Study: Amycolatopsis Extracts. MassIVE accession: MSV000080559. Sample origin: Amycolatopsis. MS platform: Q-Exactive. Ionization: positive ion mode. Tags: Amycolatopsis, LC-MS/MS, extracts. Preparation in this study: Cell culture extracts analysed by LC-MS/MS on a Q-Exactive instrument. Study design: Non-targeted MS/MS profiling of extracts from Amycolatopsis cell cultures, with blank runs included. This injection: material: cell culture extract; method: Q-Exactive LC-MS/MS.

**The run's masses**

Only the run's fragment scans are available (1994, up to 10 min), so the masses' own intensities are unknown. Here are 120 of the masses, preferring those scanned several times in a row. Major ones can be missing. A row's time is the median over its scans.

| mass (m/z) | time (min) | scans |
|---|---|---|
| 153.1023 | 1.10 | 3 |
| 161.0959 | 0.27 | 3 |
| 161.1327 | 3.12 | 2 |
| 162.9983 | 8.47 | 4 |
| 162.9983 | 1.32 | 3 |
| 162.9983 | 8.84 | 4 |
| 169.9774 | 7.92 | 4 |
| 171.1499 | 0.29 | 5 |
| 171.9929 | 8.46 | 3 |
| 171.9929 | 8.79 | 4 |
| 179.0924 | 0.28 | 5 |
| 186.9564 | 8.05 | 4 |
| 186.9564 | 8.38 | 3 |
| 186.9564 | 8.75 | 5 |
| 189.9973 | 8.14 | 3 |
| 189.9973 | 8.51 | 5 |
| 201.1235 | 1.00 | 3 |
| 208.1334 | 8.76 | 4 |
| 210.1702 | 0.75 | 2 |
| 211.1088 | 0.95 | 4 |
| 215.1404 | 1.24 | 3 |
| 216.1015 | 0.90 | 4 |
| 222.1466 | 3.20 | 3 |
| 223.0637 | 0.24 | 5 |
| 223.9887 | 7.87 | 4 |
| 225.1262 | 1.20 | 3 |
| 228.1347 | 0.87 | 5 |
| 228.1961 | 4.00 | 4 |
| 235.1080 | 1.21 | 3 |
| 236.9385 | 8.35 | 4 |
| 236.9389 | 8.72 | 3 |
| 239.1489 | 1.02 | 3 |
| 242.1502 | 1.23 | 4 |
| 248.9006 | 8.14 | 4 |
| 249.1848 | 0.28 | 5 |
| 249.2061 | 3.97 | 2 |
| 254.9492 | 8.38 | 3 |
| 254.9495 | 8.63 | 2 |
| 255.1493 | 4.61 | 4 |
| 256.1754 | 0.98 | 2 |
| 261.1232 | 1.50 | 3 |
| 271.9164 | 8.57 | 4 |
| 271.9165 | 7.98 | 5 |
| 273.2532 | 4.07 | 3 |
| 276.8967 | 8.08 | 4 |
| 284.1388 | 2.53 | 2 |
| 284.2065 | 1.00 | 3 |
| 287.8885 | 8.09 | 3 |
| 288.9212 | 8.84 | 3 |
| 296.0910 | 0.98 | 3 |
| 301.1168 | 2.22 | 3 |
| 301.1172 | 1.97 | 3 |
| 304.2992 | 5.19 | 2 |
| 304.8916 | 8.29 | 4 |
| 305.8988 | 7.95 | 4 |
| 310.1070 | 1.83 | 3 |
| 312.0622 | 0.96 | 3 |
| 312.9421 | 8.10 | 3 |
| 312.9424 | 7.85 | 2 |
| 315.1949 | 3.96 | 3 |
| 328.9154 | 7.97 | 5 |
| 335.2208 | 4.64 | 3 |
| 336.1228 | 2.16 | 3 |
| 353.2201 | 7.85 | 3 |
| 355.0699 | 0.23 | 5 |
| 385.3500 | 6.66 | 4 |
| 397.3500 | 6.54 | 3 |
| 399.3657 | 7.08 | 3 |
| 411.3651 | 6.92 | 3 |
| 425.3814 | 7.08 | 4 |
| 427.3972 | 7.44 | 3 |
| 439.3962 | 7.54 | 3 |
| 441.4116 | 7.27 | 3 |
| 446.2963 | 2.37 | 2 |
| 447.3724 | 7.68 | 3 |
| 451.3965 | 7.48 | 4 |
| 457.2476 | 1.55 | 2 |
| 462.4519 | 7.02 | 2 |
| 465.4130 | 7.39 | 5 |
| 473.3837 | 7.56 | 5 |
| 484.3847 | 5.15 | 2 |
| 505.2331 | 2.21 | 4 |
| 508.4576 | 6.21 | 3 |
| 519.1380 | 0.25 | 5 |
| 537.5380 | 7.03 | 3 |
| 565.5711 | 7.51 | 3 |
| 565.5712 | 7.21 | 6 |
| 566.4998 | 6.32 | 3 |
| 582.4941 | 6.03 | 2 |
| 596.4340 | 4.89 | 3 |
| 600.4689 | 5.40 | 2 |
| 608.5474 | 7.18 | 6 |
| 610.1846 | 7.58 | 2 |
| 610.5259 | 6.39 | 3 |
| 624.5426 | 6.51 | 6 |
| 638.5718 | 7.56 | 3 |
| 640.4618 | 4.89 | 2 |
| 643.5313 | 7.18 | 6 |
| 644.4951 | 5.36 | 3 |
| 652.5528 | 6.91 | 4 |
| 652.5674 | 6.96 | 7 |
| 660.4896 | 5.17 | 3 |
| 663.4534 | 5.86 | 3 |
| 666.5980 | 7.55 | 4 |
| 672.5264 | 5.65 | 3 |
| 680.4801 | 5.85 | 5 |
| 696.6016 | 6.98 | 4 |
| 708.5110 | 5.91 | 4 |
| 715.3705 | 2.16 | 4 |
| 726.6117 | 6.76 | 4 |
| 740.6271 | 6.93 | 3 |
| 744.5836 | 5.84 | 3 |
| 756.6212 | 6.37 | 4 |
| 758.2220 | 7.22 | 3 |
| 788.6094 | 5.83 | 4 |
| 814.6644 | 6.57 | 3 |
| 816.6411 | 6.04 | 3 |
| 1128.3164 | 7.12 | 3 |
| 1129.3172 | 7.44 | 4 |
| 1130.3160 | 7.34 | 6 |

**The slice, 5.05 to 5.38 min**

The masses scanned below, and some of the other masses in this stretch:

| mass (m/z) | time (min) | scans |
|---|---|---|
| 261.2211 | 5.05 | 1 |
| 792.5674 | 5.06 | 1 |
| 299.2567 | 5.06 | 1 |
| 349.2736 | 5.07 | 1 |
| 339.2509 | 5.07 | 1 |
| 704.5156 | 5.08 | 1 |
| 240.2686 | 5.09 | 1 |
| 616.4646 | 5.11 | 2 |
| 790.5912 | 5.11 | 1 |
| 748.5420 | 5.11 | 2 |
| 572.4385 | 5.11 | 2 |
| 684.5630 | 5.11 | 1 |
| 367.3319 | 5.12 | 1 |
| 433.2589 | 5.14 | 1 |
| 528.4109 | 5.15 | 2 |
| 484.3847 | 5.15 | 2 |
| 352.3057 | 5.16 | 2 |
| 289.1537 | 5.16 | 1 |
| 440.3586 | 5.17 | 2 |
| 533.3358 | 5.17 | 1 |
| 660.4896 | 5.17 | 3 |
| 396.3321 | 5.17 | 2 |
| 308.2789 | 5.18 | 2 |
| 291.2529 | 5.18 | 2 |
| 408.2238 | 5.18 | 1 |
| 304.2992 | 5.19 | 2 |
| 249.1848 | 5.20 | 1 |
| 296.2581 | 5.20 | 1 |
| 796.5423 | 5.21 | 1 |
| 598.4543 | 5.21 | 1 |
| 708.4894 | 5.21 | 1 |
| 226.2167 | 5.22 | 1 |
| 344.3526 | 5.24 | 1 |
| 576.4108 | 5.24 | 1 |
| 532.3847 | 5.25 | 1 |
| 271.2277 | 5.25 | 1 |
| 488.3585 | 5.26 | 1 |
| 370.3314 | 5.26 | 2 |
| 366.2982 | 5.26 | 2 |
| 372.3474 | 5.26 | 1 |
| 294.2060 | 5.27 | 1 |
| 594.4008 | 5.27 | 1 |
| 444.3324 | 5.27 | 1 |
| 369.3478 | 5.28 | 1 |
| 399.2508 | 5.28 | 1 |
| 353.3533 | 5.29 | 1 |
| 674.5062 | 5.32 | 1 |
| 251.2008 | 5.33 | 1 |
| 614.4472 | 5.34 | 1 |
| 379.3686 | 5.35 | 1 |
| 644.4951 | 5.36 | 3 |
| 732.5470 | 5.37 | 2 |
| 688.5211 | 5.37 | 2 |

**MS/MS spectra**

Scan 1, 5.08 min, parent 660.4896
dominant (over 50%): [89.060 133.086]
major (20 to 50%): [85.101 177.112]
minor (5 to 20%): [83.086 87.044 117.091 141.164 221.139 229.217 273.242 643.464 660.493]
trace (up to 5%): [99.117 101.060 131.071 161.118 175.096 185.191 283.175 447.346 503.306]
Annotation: Tentatively CCCCCCCCCCOCCOCCOCCOCCOCCOCCOCCOCCOCCOCCOCCO or a related isomer (C32H66O12, [M+NH4]+). Likely class: Organooxygen compounds.
Assigned peaks:
- 660.493 = precursor
- 643.464 = C32H67O12+ (NH3 lost)
- 273.242 = C16H33O3+
- 229.217 = C14H29O2+
- 221.139 = C10H21O5+
- 177.112 = C8H17O4+
- 141.164 = C10H21+
- 133.086 = C6H13O3+
- 117.091 = C6H13O2+
- 89.060 = C4H9O2+
- 87.044 = C4H7O2+
- 85.101 = C6H13+
- 83.086 = C6H11+

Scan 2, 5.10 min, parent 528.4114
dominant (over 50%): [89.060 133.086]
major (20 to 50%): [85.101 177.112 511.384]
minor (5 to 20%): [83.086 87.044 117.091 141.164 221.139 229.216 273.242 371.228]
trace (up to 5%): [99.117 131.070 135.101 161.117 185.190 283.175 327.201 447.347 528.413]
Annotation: Tentatively CCCCCCCCCCOCCOCCOCCOCCOCCOCCOCCOCCO or a related isomer (C26H54O9, [M+NH4]+). Likely class: Organooxygen compounds.
Assigned peaks:
- 528.413 = precursor
- 511.384 = C26H55O9+ (NH3 lost)
- 371.228 = C16H35O9+
- 283.175 = C12H27O7+
- 273.242 = C16H33O3+
- 229.216 = C14H29O2+
- 221.139 = C10H21O5+
- 177.112 = C8H17O4+
- 141.164 = C10H21+
- 133.086 = C6H13O3+
- 117.091 = C6H13O2+
- 99.117 = C7H15+
- 89.060 = C4H9O2+
- 87.044 = C4H7O2+
- 85.101 = C6H13+
- 83.086 = C6H11+

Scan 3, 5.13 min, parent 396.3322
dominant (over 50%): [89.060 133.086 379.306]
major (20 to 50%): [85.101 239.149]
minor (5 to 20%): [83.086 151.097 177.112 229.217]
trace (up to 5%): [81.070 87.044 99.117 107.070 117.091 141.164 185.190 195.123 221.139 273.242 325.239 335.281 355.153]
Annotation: Tentatively 2-[2-[2-[2-(2-decoxyethoxy)ethoxy]ethoxy]ethoxy]ethanol, CCCCCCCCCCOCCOCCOCCOCCOCCO or a related isomer (C20H42O6, [M+NH4]+). Likely class: Organooxygen compounds.
Assigned peaks:
- 379.306 = C20H43O6+ (NH3 lost)
- 239.149 = C10H23O6+
- 177.112 = C8H17O4+
- 151.097 = C6H15O4+
- 141.164 = C10H21+
- 133.086 = C6H13O3+
- 89.060 = C4H9O2+
- 85.101 = C6H13+
- 83.086 = C6H11+

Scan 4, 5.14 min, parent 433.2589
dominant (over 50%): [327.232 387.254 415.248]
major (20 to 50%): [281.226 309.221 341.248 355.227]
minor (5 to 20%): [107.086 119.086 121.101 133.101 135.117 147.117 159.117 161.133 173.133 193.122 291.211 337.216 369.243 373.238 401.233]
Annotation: Composition C25H37O6+; not identified further.
Assigned peaks:
- 415.248 = C25H35O5+ (H2O lost)
- 401.233 = C24H33O5+ (CH4O lost)
- 387.254 = C24H35O4+ (CH2O2 lost)
- 373.238 = C23H33O4+ (C2H4O2 lost)
- 369.243 = C24H33O3+ (CH2O2 + H2O lost)
- 355.227 = C23H31O3+ (C2H6O3 lost)
- 341.248 = C23H33O2+ (C2H4O4 lost)
- 337.216 = C23H29O2+
- 327.232 = C22H31O2+
- 309.221 = C22H29O+
- 291.211 = C22H27+
- 281.226 = C21H29+
- 193.122 = C12H17O2+
- 173.133 = C13H17+
- 161.133 = C12H17+
- 159.117 = C12H15+
- 147.117 = C11H15+
- 135.117 = C10H15+
- 133.101 = C10H13+
- 121.101 = C9H13+
- 119.086 = C9H11+
- 107.086 = C8H11+

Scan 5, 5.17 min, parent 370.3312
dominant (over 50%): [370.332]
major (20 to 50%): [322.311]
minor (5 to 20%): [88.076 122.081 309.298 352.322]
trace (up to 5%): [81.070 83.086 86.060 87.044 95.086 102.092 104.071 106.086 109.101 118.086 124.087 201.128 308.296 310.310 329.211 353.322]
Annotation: Composition C22H44NO3+; not identified further.
Structure candidates for C22H43NO3 [M+H]+, most likely first:
- N,N-bis(2-hydroxyethyl)octadeca-9,12-dien-1-amine oxide, CCCCCC=CCC=CCCCCCCCC[N+]([O-])(CCO)CCO: 0.32
- other: 0.68
Assigned peaks:
- 370.332 = precursor
- 352.322 = C22H42NO2+ (H2O lost)
- 322.311 = C21H40NO+ (CH4O2 lost)
- 308.296 = C20H38NO+ (C2H6O2 lost)
- 122.081 = C4H12NO3+
- 118.086 = C5H12NO2+
- 109.101 = C8H13+
- 106.086 = C4H12NO2+
- 95.086 = C7H11+
- 88.076 = C4H10NO+
- 86.060 = C4H8NO+
- 81.070 = C6H9+

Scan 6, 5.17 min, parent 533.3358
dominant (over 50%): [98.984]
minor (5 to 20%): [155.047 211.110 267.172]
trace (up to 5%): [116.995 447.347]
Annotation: Composition C24H55O8P2+; not identified further. Likely class: Organic phosphoric acids and derivatives.
Assigned peaks:
- 267.172 = C12H28O4P+
- 211.110 = C8H20O4P+
- 155.047 = C4H12O4P+
- 98.984 = H4O4P+

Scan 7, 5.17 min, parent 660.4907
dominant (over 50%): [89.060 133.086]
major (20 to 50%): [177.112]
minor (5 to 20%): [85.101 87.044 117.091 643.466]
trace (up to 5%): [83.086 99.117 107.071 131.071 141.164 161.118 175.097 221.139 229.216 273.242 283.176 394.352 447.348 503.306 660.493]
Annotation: Tentatively CCCCCCCCCCOCCOCCOCCOCCOCCOCCOCCOCCOCCOCCOCCO or a related isomer (C32H66O12, [M+NH4]+). Likely class: Organooxygen compounds.
Assigned peaks:
- 660.493 = precursor
- 643.466 = C32H67O12+ (NH3 lost)
- 273.242 = C16H33O3+
- 177.112 = C8H17O4+
- 133.086 = C6H13O3+
- 117.091 = C6H13O2+
- 89.060 = C4H9O2+
- 87.044 = C4H7O2+
- 85.101 = C6H13+

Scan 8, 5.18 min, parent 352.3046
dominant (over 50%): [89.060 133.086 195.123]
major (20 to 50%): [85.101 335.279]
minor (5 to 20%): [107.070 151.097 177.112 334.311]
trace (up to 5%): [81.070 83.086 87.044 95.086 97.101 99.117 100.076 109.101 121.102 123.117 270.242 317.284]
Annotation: C18H42NO5+; most likely C18H38O5 as [M+NH4]+. No structure assigned. Likely class: Organooxygen compounds.
Structure candidates for C18H38O5 [M+NH4]+, most likely first:
- 2-[2-[2-(2-decoxyethoxy)ethoxy]ethoxy]ethanol, CCCCCCCCCCOCCOCCOCCOCCO: 0.37
- 2-[2-[2-[2-(8-methylnonoxy)ethoxy]ethoxy]ethoxy]ethanol, CC(C)CCCCCCCOCCOCCOCCOCCO: 0.05
- other: 0.58
Assigned peaks:
- 335.279 = C18H39O5+ (NH3 lost)
- 195.123 = C8H19O5+
- 151.097 = C6H15O4+
- 107.070 = C4H11O3+
- 85.101 = C6H13+

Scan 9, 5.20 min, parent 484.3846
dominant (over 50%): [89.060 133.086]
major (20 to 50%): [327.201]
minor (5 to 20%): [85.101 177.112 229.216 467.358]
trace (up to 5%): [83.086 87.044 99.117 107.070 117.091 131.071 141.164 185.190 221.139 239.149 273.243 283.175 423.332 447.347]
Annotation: Tentatively CCCCCCCCCCOCCOCCOCCOCCOCCOCCOCCO or a related isomer (C24H50O8, [M+NH4]+). Likely class: Organooxygen compounds.
Assigned peaks:
- 467.358 = C24H51O8+ (NH3 lost)
- 327.201 = C14H31O8+
- 229.216 = C14H29O2+
- 177.112 = C8H17O4+
- 133.086 = C6H13O3+
- 89.060 = C4H9O2+
- 85.101 = C6H13+

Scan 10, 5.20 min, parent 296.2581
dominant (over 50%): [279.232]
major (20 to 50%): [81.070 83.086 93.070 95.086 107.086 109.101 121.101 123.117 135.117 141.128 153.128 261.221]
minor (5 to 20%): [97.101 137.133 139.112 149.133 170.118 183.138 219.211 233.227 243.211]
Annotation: Composition C18H34NO2+; not identified further.
Assigned peaks:
- 279.232 = C18H31O2+ (NH3 lost)
- 261.221 = C18H29O+ (H2O + NH3 lost)
- 243.211 = C18H27+ (2 H2O + NH3 lost)
- 233.227 = C17H29+ (CH5NO2 lost)
- 219.211 = C16H27+ (C2H7NO2 lost)
- 183.138 = C11H19O2+
- 170.118 = C9H16NO2+
- 153.128 = C10H17O+
- 149.133 = C11H17+
- 141.128 = C9H17O+
- 139.112 = C9H15O+
- 137.133 = C10H17+
- 135.117 = C10H15+
- 123.117 = C9H15+
- 121.101 = C9H13+
- 109.101 = C8H13+
- 107.086 = C8H11+
- 97.101 = C7H13+
- 95.086 = C7H11+
- 93.070 = C7H9+
- 83.086 = C6H11+
- 81.070 = C6H9+

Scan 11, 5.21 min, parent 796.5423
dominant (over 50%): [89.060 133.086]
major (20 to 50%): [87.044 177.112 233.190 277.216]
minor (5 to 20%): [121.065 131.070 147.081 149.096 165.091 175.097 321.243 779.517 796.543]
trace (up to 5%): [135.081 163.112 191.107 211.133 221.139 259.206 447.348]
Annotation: C40H78NO14+; most likely C40H74O14 as [M+NH4]+. No structure assigned. Likely class: Benzene and substituted derivatives.
Structure candidates for C40H74O14 [M+NH4]+, most likely first:
- Triton X-100.13, CC(C)(C)CC(C)(C)c1ccc(OCCOCCOCCOCCOCCOCCOCCOCCOCCOCCOCCOCCOCCO)cc1: 0.48
- CCCCCCCCc1ccc(OCCOCCOCCOCCOCCOCCOCCOCCOCCOCCOCCOCCOCCO)cc1: 0.15
- other: 0.37
Assigned peaks:
- 796.543 = precursor
- 779.517 = C40H75O14+ (NH3 lost)
- 321.243 = C20H33O3+
- 277.216 = C18H29O2+
- 259.206 = C18H27O+
- 233.190 = C16H25O+
- 191.107 = C12H15O2+
- 177.112 = C8H17O4+
- 175.097 = C8H15O4+
- 165.091 = C10H13O2+
- 149.096 = C10H13O+
- 147.081 = C10H11O+
- 133.086 = C6H13O3+
- 131.070 = C6H11O3+
- 121.065 = C8H9O+
- 89.060 = C4H9O2+
- 87.044 = C4H7O2+

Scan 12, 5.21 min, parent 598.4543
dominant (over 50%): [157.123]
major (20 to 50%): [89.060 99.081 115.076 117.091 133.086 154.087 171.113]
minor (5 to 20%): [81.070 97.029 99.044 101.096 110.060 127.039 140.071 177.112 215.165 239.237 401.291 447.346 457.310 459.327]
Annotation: Small ions: 154.087 C8H12NO2+, 140.071 C7H10NO2+, 133.086 C6H13O3+, 117.091 C6H13O2+, 115.076 C6H11O2+, 97.029 C5H5O2+, 89.060 C4H9O2+, 81.070 C6H9+.

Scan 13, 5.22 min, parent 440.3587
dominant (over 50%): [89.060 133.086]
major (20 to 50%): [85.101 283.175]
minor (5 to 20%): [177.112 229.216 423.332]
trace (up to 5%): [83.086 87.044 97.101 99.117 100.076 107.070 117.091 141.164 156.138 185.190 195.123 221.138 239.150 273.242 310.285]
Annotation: C22H50NO7+; most likely C22H46O7 as [M+NH4]+. No structure assigned. Likely class: Organooxygen compounds.
Structure candidates for C22H46O7 [M+NH4]+, most likely first:
- CCCCCCCCCCOCCOCCOCCOCCOCCOCCO: 0.45
- CC(C)CCCCCCCOCCOCCOCCOCCOCCOCCO: 0.06
- other: 0.49
Assigned peaks:
- 423.332 = C22H47O7+ (NH3 lost)
- 283.175 = C12H27O7+
- 229.216 = C14H29O2+
- 177.112 = C8H17O4+
- 133.086 = C6H13O3+
- 89.060 = C4H9O2+
- 85.101 = C6H13+

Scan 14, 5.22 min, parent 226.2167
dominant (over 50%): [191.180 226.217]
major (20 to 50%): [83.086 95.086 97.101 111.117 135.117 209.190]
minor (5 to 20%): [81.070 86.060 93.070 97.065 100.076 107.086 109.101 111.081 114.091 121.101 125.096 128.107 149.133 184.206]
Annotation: Ion formula probably C14H28NO+. May be an in-source fragment.
Assigned peaks:
- 226.217 = precursor
- 209.190 = C14H25O+ (NH3 lost)
- 191.180 = C14H23+ (H2O + NH3 lost)
- 184.206 = C12H26N+ (C2H2O lost)
- 149.133 = C11H17+
- 128.107 = C7H14NO+ (C7H14 lost)
- 125.096 = C8H13O+
- 121.101 = C9H13+
- 114.091 = C6H12NO+
- 111.117 = C8H15+
- 111.081 = C7H11O+
- 109.101 = C8H13+
- 107.086 = C8H11+
- 100.076 = C5H10NO+
- 97.101 = C7H13+
- 97.065 = C6H9O+
- 95.086 = C7H11+
- 93.070 = C7H9+
- 86.060 = C4H8NO+
- 83.086 = C6H11+
- 81.070 = C6H9+

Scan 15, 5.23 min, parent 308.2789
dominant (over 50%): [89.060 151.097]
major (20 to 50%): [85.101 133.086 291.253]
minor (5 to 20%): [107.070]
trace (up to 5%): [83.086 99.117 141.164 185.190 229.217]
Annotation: Tentatively 2-[2-(2-decoxyethoxy)ethoxy]ethanol, CCCCCCCCCCOCCOCCOCCO or a related isomer (C16H34O4, [M+NH4]+). Likely class: Organooxygen compounds.
Assigned peaks:
- 291.253 = C16H35O4+ (NH3 lost)
- 151.097 = C6H15O4+
- 107.070 = C4H11O3+
- 85.101 = C6H13+

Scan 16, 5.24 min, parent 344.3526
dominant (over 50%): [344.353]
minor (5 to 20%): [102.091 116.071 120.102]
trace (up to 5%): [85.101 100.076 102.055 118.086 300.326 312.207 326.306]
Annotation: Tentatively hexadecyl-bis(2-hydroxyethyl)-methylazanium, CCCCCCCCCCCCCCCC[N+](C)(CCO)CCO or a related isomer (C21H46NO2, [M]+). Likely class: Organonitrogen compounds.
Assigned peaks:
- 344.353 = precursor
- 300.326 = C19H42NO+ (C2H4O lost)
- 120.102 = C5H14NO2+
- 118.086 = C5H12NO2+
- 102.091 = C5H12NO+
- 100.076 = C5H10NO+
- 85.101 = C6H13+

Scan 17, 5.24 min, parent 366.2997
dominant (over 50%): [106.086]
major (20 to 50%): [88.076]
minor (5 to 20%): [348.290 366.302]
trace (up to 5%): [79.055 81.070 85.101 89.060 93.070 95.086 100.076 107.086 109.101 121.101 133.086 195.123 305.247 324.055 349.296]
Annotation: Tentatively the lipid FA 18:3 amide of diethanolamine (C22H39NO3, [M+H]+).
Assigned peaks:
- 366.302 = precursor
- 348.290 = C22H38NO2+ (H2O lost)
- 305.247 = C20H33O2+ (C2H7NO lost)
- 106.086 = C4H12NO2+
- 88.076 = C4H10NO+

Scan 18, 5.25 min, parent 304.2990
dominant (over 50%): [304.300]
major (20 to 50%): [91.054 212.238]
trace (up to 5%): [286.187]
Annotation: Composition C21H38N+; not identified further.
Assigned peaks:
- 304.300 = precursor
- 212.238 = C14H30N+ (C7H8 lost)
- 91.054 = C7H7+

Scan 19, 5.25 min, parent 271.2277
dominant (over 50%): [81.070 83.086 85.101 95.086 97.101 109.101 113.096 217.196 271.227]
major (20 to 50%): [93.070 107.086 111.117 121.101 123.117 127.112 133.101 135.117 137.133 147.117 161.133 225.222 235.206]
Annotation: C16H31O3+; most likely C16H30O3 as [M+H]+. No structure assigned. Likely class: Fatty Acyls.
Assigned peaks:
- 271.227 = precursor
- 235.206 = C16H27O+ (2 H2O lost)
- 225.222 = C15H29O+ (CH2O2 lost)
- 217.196 = C16H25+ (3 H2O lost)
- 147.117 = C11H15+
- 137.133 = C10H17+
- 135.117 = C10H15+
- 133.101 = C10H13+
- 127.112 = C8H15O+
- 123.117 = C9H15+
- 121.101 = C9H13+
- 113.096 = C7H13O+
- 111.117 = C8H15+
- 109.101 = C8H13+
- 107.086 = C8H11+
- 97.101 = C7H13+
- 95.086 = C7H11+
- 93.070 = C7H9+
- 85.101 = C6H13+
- 83.086 = C6H11+
- 81.070 = C6H9+

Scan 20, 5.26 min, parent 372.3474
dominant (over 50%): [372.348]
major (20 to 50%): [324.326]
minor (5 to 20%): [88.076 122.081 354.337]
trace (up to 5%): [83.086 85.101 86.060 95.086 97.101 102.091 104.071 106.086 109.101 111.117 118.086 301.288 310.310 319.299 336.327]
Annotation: Composition C22H46NO3+; not identified further.
Structure candidates for C22H45NO3 [M+H]+, most likely first:
- N,N-bis(2-hydroxyethyl)octadec-9-en-1-amine oxide, CCCCCCCCC=CCCCCCCCC[N+]([O-])(CCO)CCO: 0.12
- other: 0.88
Assigned peaks:
- 372.348 = precursor
- 354.337 = C22H44NO2+ (H2O lost)
- 324.326 = C21H42NO+ (CH4O2 lost)
- 122.081 = C4H12NO3+
- 118.086 = C5H12NO2+
- 97.101 = C7H13+
- 95.086 = C7H11+
- 88.076 = C4H10NO+
- 86.060 = C4H8NO+
- 83.086 = C6H11+

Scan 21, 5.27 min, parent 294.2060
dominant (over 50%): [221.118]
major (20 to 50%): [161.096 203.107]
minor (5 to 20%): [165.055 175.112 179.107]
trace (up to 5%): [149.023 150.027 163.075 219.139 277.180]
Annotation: Composition C17H28NO3+; not identified further. Likely class: Benzene and substituted derivatives.
Assigned peaks:
- 221.118 = C13H17O3+ (C4H11N lost)
- 179.107 = C11H15O2+
- 175.112 = C12H15O+
- 165.055 = C9H9O3+
- 161.096 = C11H13O+

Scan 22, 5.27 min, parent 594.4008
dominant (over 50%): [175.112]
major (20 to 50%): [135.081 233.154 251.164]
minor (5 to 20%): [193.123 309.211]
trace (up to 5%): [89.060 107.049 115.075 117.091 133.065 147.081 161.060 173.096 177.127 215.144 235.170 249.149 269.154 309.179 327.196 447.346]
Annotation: C33H56NO8+; most likely C33H52O8 as [M+NH4]+. No structure assigned.
Assigned peaks:
- 251.164 = C15H23O3+
- 233.154 = C15H21O2+
- 193.123 = C12H17O2+
- 175.112 = C12H15O+
- 135.081 = C9H11O+

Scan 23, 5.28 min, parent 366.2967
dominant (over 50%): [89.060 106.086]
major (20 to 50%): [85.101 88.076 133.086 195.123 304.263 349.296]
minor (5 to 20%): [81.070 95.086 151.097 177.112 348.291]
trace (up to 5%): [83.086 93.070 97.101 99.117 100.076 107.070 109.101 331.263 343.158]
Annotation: Small ions: 106.086 C4H12NO2+, 95.086 C7H11+, 89.060 C4H9O2+, 88.076 C4H10NO+, 85.101 C6H13+, 81.070 C6H9+.

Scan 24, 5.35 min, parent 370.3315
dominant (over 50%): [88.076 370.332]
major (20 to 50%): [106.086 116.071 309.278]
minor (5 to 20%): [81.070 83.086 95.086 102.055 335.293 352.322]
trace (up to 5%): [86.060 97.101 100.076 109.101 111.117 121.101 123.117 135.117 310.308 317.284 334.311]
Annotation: Composition C22H44NO3+; not identified further. A better scan would help confirm this.
Structure candidates for C22H43NO3 [M+H]+, most likely first:
- N,N-bis(2-hydroxyethyl)octadeca-9,12-dien-1-amine oxide, CCCCCC=CCC=CCCCCCCCC[N+]([O-])(CCO)CCO: 0.26
- other: 0.74
Assigned peaks:
- 370.332 = precursor
- 352.322 = C22H42NO2+ (H2O lost)
- 335.293 = C22H39O2+ (H2O + NH3 lost)
- 309.278 = C20H37O2+ (C2H7NO lost)
- 116.071 = C5H10NO2+
- 109.101 = C8H13+
- 106.086 = C4H12NO2+
- 102.055 = C4H8NO2+
- 95.086 = C7H11+
- 88.076 = C4H10NO+
- 83.086 = C6H11+
- 81.070 = C6H9+

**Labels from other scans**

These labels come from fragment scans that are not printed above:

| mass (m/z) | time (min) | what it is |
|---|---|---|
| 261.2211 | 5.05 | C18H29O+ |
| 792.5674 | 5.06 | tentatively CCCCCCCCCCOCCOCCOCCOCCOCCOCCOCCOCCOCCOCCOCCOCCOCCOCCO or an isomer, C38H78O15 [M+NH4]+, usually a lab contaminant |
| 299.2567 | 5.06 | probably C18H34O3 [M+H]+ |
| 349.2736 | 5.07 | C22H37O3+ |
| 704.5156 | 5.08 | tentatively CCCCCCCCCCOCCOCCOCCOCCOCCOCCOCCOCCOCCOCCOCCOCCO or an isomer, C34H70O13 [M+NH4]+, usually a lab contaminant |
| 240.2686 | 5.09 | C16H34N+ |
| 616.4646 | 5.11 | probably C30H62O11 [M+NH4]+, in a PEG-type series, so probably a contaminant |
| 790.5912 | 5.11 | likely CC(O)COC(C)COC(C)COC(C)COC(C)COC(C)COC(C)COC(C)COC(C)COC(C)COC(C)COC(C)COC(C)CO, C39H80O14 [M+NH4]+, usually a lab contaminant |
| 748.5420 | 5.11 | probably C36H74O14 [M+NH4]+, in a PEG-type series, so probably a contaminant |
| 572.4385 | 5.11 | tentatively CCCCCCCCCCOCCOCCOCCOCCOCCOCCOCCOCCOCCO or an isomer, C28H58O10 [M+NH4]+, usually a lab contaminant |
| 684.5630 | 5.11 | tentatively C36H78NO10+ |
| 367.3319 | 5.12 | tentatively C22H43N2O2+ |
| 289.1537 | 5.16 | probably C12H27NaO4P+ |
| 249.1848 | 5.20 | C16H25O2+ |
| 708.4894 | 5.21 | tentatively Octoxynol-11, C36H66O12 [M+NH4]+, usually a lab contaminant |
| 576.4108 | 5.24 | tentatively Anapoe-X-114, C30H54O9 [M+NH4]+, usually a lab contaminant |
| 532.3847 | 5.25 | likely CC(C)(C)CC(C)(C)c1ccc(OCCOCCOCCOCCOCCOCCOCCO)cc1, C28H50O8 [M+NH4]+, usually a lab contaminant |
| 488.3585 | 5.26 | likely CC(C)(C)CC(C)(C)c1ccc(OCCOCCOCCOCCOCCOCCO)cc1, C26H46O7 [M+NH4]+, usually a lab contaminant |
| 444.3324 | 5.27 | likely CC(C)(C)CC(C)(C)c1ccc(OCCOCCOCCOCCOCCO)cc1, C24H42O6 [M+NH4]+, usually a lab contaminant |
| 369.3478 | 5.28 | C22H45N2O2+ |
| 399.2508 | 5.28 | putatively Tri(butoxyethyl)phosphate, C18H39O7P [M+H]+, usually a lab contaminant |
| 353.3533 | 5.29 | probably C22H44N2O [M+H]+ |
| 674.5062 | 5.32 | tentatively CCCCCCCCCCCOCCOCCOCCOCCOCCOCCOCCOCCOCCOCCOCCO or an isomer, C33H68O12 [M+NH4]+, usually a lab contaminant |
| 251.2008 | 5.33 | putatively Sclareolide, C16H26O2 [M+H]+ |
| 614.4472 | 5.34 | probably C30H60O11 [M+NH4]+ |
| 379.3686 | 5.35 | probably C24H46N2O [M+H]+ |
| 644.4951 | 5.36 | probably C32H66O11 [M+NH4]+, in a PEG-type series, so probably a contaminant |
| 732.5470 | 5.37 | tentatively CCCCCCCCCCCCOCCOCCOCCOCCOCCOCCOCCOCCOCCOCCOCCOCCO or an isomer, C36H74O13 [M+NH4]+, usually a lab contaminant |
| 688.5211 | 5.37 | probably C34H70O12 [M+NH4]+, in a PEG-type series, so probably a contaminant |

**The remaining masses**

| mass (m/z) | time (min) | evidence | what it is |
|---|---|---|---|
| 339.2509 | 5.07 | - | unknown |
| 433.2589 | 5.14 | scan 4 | C25H37O6+ |
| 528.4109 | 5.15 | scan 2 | tentatively CCCCCCCCCCOCCOCCOCCOCCOCCOCCOCCOCCO or an isomer, C26H54O9 [M+NH4]+, usually a lab contaminant |
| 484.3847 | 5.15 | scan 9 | tentatively CCCCCCCCCCOCCOCCOCCOCCOCCOCCOCCO or an isomer, C24H50O8 [M+NH4]+, usually a lab contaminant |
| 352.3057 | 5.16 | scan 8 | probably C18H38O5 [M+NH4]+, in a PEG-type series, so probably a contaminant |
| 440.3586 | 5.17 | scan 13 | probably C22H46O7 [M+NH4]+, in a PEG-type series, so probably a contaminant |
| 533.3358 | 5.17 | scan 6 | C24H55O8P2+ |
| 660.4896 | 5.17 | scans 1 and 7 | tentatively CCCCCCCCCCOCCOCCOCCOCCOCCOCCOCCOCCOCCOCCOCCO or an isomer, C32H66O12 [M+NH4]+, usually a lab contaminant |
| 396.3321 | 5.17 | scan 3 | tentatively 2-[2-[2-[2-(2-decoxyethoxy)ethoxy]ethoxy]ethoxy]ethanol or an isomer, C20H42O6 [M+NH4]+, usually a lab contaminant |
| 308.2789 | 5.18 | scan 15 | tentatively 2-[2-(2-decoxyethoxy)ethoxy]ethanol or an isomer, C16H34O4 [M+NH4]+, usually a lab contaminant |
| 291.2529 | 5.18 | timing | probably [M+H]+ of the molecule that gives 308.2789 (tentatively 2-[2-(2-decoxyethoxy)ethoxy]ethanol or an isomer), usually a lab contaminant |
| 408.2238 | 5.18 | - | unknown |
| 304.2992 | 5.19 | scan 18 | C21H38N+ |
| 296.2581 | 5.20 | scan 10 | C18H34NO2+ |
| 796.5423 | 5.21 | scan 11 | probably C40H74O14 [M+NH4]+, in a PEG-type series, so probably a contaminant |
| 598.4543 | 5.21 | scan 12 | unknown |
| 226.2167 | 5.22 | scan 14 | tentatively C14H28NO+ |
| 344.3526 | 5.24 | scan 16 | tentatively hexadecyl-bis(2-hydroxyethyl)-methylazanium or an isomer, C21H46NO2 [M]+, usually a lab contaminant |
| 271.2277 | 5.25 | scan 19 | probably C16H30O3 [M+H]+ |
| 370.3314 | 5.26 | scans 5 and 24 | C22H44NO3+ |
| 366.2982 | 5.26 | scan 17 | tentatively FA 18:3 amide of diethanolamine, C22H39NO3 [M+H]+ |
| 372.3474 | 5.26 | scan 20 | C22H46NO3+ |
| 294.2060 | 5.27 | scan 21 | C17H28NO3+ |
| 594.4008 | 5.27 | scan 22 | probably C33H52O8 [M+NH4]+ |

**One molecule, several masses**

- At 5.18 min, 2 masses probably come from one molecule, tentatively 2-[2-(2-decoxyethoxy)ethoxy]ethanol or an isomer (C16H34O4), usually a lab contaminant: 308.2789 [M+NH4]+ and 291.2529 [M+H]+.